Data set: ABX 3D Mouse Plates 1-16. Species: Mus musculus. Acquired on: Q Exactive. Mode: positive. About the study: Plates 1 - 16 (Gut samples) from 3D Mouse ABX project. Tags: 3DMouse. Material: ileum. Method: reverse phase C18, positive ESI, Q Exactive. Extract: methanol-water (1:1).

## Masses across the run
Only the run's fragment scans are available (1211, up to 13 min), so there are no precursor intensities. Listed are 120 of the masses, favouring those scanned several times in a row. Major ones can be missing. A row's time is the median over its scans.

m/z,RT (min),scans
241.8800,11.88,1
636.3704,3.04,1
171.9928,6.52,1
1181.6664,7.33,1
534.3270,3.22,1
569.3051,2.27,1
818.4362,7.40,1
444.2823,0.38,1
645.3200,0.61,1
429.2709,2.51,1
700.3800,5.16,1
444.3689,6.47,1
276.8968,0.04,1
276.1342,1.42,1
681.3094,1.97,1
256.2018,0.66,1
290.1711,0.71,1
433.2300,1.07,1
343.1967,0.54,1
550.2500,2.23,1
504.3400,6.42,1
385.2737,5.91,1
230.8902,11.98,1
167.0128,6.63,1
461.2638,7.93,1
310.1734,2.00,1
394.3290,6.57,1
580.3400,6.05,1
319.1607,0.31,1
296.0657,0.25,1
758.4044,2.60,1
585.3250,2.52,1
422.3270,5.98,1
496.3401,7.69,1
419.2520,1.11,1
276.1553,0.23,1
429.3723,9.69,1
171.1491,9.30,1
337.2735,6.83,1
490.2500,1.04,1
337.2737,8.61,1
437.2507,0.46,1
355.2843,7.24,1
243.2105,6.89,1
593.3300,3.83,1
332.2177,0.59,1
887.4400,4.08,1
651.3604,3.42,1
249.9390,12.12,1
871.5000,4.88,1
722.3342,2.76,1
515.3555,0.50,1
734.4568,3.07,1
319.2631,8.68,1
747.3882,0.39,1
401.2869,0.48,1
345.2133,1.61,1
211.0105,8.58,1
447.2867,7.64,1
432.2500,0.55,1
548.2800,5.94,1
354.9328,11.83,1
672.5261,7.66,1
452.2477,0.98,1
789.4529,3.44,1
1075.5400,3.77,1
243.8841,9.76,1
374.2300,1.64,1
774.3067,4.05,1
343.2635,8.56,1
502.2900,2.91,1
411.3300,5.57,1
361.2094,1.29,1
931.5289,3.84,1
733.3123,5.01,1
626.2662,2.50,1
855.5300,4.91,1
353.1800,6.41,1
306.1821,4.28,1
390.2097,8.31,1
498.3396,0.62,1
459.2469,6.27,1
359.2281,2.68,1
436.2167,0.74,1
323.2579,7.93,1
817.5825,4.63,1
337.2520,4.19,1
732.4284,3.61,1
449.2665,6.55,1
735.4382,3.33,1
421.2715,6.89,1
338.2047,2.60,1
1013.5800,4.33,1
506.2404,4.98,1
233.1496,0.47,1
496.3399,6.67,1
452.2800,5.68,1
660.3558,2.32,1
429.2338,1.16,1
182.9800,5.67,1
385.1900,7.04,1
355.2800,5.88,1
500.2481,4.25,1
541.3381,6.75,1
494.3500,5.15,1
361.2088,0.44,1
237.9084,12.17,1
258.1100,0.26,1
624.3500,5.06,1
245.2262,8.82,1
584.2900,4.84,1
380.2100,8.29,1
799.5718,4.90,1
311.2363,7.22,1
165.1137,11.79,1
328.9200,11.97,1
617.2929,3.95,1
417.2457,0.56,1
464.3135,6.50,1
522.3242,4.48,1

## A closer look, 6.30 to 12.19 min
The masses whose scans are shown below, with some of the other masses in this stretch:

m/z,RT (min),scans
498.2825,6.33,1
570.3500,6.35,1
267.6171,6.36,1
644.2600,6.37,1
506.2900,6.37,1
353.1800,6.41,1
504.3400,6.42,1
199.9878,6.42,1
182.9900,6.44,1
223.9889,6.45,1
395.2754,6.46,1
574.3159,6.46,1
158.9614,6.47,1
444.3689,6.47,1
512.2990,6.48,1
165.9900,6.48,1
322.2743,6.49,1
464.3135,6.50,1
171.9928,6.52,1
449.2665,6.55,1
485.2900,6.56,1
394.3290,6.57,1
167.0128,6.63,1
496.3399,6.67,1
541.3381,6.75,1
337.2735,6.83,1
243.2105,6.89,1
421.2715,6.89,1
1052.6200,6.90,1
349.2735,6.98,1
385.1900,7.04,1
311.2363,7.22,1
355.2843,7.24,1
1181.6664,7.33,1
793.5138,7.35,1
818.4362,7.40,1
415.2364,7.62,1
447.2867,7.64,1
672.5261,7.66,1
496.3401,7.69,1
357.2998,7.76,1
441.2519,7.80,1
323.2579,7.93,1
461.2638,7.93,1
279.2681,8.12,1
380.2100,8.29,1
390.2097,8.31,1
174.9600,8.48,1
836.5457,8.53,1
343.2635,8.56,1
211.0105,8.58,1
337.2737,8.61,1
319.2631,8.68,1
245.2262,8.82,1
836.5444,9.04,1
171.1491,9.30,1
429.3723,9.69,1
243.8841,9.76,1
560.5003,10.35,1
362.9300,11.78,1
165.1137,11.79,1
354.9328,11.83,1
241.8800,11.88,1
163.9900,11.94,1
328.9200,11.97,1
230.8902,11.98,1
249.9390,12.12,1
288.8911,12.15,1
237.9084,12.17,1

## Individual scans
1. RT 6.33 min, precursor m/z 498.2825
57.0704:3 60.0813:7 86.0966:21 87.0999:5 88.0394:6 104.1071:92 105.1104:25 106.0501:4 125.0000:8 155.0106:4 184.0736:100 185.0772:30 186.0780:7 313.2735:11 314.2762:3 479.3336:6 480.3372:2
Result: Probably LPS 16:0, C22H44NO9P, as [M+H]+. (p = 0.70).
Assigned peaks: 313.2735 C19H37O3+; 184.0736 C5H15NO4P+; 125.0000 C2H6O4P+; 104.1071 C5H14NO+; 88.0394 C3H6NO2+; 86.0966 C5H12N+; 60.0813 C3H10N+

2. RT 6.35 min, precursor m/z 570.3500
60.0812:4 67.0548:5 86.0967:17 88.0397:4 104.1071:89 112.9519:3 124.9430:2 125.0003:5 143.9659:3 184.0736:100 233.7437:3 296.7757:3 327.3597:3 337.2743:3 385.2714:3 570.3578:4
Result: Fragments with one fitting formula: 104.1071 C5H14NO+, 86.0967 C5H12N+.

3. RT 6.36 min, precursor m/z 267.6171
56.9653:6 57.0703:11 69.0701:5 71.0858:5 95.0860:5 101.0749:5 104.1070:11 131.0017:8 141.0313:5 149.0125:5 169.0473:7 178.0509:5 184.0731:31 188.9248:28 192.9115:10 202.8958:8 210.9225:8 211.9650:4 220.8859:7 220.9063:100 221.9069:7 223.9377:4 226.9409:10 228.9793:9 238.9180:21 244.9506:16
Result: Likely inorganic or metal-containing ion. (p = 0.65)

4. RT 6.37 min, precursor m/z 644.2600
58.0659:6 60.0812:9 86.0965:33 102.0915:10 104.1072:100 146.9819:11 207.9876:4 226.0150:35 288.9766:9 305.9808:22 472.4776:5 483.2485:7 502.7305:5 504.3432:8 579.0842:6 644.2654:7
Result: Fragments with one fitting formula: 104.1072 C5H14NO+, 102.0915 C5H12NO+, 86.0965 C5H12N+, 60.0812 C3H10N+, 58.0659 C3H8N+. Candidate ion formulas, none certain: C31H44NNaO10P+, score 0.11.

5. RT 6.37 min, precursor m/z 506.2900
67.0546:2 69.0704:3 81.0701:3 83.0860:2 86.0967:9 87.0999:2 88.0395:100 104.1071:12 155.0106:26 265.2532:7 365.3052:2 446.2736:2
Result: A weak lead: LPS O-18:3, C24H44NO8P, [M+H]+. (p = 0.54).
Assigned peaks: 265.2532 C18H33O+; 155.0106 C3H8O5P+; 104.1071 C5H14NO+; 88.0395 C3H6NO2+; 86.0967 C5H12N+

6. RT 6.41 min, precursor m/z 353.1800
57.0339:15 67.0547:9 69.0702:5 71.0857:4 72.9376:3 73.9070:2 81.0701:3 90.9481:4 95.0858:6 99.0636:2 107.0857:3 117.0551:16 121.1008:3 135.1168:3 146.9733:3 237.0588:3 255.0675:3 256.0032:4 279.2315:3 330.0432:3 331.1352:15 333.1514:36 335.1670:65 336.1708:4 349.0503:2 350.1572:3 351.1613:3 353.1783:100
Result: Fragments with one fitting formula: 117.0551 C5H9O3+, 95.0858 C7H11+, 71.0857 C5H11+, 69.0702 C5H9+, 67.0547 C5H7+, 57.0339 C3H5O+.

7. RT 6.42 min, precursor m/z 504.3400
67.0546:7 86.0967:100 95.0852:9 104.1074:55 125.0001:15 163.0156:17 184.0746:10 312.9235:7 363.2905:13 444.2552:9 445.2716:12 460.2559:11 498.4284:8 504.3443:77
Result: A weak lead: LPC O-16:0, C24H52NO6P, [M+Na]+. A better scan would help confirm this. (p = 0.59).
Assigned peaks: 504.3443 C24H52NNaO6P+ (precursor); 363.2905 C23H39O3+; 104.1074 C5H14NO+; 95.0852 C7H11+; 86.0967 C5H12N+; 67.0546 C5H7+

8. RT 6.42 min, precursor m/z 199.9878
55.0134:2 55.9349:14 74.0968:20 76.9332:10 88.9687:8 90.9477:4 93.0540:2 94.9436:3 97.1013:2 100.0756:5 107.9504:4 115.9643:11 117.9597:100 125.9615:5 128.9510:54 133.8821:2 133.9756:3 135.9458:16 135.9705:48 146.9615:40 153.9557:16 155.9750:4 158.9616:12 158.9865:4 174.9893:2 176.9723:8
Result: Likely inorganic or metal-containing ion. (p = 0.80)

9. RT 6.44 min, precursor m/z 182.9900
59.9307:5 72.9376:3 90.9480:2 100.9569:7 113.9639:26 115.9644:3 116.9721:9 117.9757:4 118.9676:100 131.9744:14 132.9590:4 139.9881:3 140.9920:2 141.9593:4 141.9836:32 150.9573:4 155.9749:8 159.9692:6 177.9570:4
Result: Likely inorganic or metal-containing ion. (p = 0.80)

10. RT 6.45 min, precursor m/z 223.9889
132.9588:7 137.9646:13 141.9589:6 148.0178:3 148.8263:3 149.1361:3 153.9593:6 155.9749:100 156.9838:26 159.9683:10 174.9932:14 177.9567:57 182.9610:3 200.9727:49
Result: Likely inorganic or metal-containing ion. (p = 0.80)

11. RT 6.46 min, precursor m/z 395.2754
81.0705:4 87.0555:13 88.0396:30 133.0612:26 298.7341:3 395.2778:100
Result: Candidate ion formulas, none certain: C18H39N2O7+, score 0.61. If C18H39N2O7+: fragments: 133.0612 C4H9N2O3+, 88.0396 C3H6NO2+, 87.0555 C3H7N2O+, 81.0705 C6H9+.

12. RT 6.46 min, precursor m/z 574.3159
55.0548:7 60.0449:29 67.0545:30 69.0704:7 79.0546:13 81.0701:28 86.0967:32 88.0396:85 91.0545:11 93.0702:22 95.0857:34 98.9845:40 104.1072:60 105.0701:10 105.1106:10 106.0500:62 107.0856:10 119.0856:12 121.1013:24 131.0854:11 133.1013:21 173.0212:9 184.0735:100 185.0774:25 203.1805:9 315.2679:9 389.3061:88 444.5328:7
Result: A weak lead: LPS 22:4, C28H48NO9P, [M+H]+. (p = 0.66).
Assigned peaks: 389.3061 C25H41O3+; 315.2679 C22H35O+; 203.1805 C15H23+; 184.0735 C5H15NO4P+; 173.0212 C3H10O6P+; 133.1013 C10H13+; 131.0854 C10H11+; 121.1013 C9H13+; 119.0856 C9H11+; 107.0856 C8H11+; 106.0500 C3H8NO3+; 105.0701 C8H9+; 104.1072 C5H14NO+; 98.9845 H4O4P+; 95.0857 C7H11+; 93.0702 C7H9+; 91.0545 C7H7+; 88.0396 C3H6NO2+; 86.0967 C5H12N+; 81.0701 C6H9+; 79.0546 C6H7+; 69.0704 C5H9+; 67.0545 C5H7+; 60.0449 C2H6NO+; 55.0548 C4H7+

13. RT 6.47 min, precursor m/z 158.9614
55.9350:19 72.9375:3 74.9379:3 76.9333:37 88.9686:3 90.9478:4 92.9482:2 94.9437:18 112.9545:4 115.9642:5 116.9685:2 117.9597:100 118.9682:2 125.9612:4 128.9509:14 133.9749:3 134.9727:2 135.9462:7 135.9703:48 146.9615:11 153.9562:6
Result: Likely salt cluster ion. (p = 0.80)

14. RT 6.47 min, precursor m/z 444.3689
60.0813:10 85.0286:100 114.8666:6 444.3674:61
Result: Probably CAR 18:0;O, C25H49NO5, as [M+H]+. (p = 0.74).
Assigned peaks: 444.3674 C25H50NO5+ (precursor); 85.0286 C4H5O2+; 60.0813 C3H10N+

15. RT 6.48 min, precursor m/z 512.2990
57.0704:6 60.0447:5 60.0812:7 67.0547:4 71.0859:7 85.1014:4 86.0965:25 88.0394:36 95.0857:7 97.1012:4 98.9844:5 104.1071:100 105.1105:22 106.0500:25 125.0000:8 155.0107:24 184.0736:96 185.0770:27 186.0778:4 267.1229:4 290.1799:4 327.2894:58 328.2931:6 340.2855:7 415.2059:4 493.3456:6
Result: A weak lead: LPS 17:0, C23H46NO9P, [M+H]+. (p = 0.62).
Assigned peaks: 340.2855 C20H38NO3+; 327.2894 C20H39O3+; 267.1229 C14H19O5+; 184.0736 C5H15NO4P+; 155.0107 C3H8O5P+; 125.0000 C2H6O4P+; 106.0500 C3H8NO3+; 104.1071 C5H14NO+; 98.9844 H4O4P+; 95.0857 C7H11+; 88.0394 C3H6NO2+; 86.0965 C5H12N+; 71.0859 C5H11+; 60.0812 C3H10N+; 60.0447 C2H6NO+; 57.0704 C4H9+

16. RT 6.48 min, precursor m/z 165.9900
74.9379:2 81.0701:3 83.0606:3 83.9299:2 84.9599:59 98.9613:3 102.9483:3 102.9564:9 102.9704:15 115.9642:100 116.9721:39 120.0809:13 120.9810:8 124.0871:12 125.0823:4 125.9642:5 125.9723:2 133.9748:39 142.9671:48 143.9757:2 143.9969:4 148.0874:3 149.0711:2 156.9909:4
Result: Likely inorganic or metal-containing ion. (p = 0.80)

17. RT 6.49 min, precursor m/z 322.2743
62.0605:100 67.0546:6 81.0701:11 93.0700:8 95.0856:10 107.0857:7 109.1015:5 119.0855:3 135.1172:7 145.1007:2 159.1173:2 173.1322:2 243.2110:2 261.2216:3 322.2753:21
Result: A weak lead: NAE 18:3, C20H35NO2, [M+H]+. (p = 0.96).
Assigned peaks: 322.2753 C20H36NO2+ (precursor); 135.1172 C10H15+; 109.1015 C8H13+; 107.0857 C8H11+; 95.0856 C7H11+; 93.0700 C7H9+; 81.0701 C6H9+; 67.0546 C5H7+; 62.0605 C2H8NO+

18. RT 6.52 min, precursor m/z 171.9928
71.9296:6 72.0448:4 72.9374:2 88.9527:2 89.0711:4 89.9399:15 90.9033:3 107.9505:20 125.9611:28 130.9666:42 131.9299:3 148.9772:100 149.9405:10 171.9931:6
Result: Likely inorganic or metal-containing ion. (p = 0.80)

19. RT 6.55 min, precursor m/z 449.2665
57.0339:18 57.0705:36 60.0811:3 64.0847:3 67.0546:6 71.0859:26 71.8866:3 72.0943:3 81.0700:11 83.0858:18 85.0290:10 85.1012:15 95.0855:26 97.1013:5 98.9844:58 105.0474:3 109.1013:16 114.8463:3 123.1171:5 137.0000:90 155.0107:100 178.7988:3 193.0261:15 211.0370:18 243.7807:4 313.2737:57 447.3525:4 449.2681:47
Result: Best ion formula, uncertain: C22H42O7P+. This ion alone may not settle the call. (p = 0.76).
Assigned peaks: 449.2681 C22H42O7P+ (precursor); 313.2737 C19H37O3+; 211.0370 C6H12O6P+; 193.0261 C6H10O5P+; 155.0107 C3H8O5P+; 137.0000 C3H6O4P+; 123.1171 C9H15+; 109.1013 C8H13+; 98.9844 H4O4P+; 97.1013 C7H13+; 95.0855 C7H11+; 85.1012 C6H13+; 85.0290 C4H5O2+; 83.0858 C6H11+; 81.0700 C6H9+; 71.0859 C5H11+; 67.0546 C5H7+; 57.0705 C4H9+; 57.0339 C3H5O+

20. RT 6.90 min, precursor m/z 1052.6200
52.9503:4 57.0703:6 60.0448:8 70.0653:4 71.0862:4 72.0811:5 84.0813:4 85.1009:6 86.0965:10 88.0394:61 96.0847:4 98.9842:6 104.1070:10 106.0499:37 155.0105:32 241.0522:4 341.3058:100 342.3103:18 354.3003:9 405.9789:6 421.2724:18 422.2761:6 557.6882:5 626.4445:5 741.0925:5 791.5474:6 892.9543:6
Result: Best ion formula, uncertain: C48H97N2O18P2+. What was isolated is the M+1 isotope of that ion. (p = 0.89)

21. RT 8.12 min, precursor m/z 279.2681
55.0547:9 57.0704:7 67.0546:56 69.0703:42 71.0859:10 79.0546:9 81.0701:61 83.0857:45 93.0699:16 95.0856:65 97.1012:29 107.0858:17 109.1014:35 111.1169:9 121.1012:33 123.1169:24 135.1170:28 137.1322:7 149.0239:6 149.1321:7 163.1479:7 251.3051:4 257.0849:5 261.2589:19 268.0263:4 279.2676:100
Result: Composition C19H35O+; not identified further. (p = 1.00).
Assigned peaks: 279.2676 C19H35O+ (precursor); 261.2589 C19H33+; 163.1479 C12H19+; 149.1321 C11H17+; 137.1322 C10H17+; 135.1170 C10H15+; 123.1169 C9H15+; 121.1012 C9H13+; 111.1169 C8H15+; 109.1014 C8H13+; 107.0858 C8H11+; 97.1012 C7H13+; 95.0856 C7H11+; 93.0699 C7H9+; 83.0857 C6H11+; 81.0701 C6H9+; 79.0546 C6H7+; 71.0859 C5H11+; 69.0703 C5H9+; 67.0546 C5H7+; 57.0704 C4H9+; 55.0547 C4H7+

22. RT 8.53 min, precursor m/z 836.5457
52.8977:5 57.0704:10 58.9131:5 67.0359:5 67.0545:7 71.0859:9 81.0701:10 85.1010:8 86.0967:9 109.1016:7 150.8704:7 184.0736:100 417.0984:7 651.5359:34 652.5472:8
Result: [M+H]+ of PS 40:6, C46H78NO10P (rule-based lipid annotation).
Assigned peaks: 109.1016 C8H13+; 85.1010 C6H13+; 81.0701 C6H9+; 71.0859 C5H11+; 67.0545 C5H7+; 57.0704 C4H9+

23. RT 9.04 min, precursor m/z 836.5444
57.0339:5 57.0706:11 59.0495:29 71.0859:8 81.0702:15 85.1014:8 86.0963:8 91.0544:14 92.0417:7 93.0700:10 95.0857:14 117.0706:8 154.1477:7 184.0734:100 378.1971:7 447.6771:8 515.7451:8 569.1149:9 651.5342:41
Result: [M+H]+ of PS 40:6, C46H78NO10P (rule-based lipid annotation). Only the total of carbons and double bonds is known.
Assigned peaks: 117.0706 C9H9+; 95.0857 C7H11+; 93.0700 C7H9+; 91.0544 C7H7+; 85.1014 C6H13+; 81.0702 C6H9+; 71.0859 C5H11+; 59.0495 C3H7O+; 57.0706 C4H9+; 57.0339 C3H5O+

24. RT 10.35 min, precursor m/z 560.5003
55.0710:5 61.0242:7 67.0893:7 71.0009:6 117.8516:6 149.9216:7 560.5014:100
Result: Composition C34H67NNaO3+; not identified further. This ion alone may not settle the call.

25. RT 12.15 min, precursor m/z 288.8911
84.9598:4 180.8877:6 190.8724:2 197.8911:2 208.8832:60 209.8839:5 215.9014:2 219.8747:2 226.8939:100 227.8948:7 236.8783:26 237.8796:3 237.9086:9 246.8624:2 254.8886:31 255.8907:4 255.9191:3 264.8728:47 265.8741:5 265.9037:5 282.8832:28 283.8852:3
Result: Likely inorganic or metal-containing ion. (p = 0.80)

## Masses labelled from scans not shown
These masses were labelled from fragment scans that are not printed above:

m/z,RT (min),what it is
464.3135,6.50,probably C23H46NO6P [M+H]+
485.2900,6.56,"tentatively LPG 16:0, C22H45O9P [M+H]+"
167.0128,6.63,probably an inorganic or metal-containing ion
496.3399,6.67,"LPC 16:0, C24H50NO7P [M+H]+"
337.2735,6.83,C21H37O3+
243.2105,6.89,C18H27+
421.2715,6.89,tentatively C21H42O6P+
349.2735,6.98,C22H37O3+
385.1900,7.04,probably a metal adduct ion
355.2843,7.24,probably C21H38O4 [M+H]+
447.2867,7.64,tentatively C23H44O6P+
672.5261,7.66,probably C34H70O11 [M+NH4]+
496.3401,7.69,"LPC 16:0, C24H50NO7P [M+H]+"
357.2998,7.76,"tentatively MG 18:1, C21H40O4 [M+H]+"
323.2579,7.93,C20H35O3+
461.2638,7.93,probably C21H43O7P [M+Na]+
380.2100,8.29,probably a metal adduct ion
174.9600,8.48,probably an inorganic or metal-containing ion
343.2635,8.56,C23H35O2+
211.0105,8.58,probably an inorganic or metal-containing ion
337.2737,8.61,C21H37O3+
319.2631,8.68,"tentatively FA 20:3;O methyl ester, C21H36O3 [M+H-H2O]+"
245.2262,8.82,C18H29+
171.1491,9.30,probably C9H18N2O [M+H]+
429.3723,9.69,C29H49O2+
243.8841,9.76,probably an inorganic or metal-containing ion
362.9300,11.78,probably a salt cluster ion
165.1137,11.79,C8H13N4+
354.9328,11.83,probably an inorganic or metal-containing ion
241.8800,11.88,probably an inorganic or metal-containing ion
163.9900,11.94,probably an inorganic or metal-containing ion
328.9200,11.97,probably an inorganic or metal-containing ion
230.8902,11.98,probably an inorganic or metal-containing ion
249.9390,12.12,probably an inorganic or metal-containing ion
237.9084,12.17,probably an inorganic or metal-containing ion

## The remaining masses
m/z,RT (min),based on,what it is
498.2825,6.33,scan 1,"likely LPS 16:0, C22H44NO9P [M+H]+"
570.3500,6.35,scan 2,unassigned
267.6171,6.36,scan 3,probably an inorganic or metal-containing ion
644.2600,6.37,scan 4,unassigned
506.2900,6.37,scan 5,"tentatively LPS O-18:3, C24H44NO8P [M+H]+"
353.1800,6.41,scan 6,unassigned
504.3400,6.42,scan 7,"tentatively LPC O-16:0, C24H52NO6P [M+Na]+"
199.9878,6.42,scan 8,probably an inorganic or metal-containing ion
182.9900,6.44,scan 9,probably an inorganic or metal-containing ion
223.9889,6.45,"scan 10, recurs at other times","probably an inorganic or metal-containing ion (perhaps background, or a peak's tail)"
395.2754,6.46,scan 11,unassigned
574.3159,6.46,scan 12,"tentatively LPS 22:4, C28H48NO9P [M+H]+"
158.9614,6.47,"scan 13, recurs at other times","probably a salt cluster ion (perhaps background, or a peak's tail)"
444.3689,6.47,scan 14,"likely CAR 18:0;O, C25H49NO5 [M+H]+"
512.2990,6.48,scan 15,"tentatively LPS 17:0, C23H46NO9P [M+H]+"
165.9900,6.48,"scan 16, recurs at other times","probably an inorganic or metal-containing ion (perhaps background, or a peak's tail)"
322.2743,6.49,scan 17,"tentatively NAE 18:3, C20H35NO2 [M+H]+"
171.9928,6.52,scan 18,probably an inorganic or metal-containing ion
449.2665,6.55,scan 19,tentatively C22H42O7P+
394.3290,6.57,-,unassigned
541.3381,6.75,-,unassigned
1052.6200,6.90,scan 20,perhaps an isotope peak of C48H97N2O18P2+
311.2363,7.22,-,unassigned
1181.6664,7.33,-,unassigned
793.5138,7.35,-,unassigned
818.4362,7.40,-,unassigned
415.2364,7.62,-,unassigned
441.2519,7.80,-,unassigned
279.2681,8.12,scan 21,C19H35O+
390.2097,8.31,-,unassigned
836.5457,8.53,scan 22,"PS 40:6, C46H78NO10P [M+H]+"
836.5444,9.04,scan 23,"PS 40:6, C46H78NO10P [M+H]+"
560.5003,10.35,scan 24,probably C34H67NNaO3+
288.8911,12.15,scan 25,probably an inorganic or metal-containing ion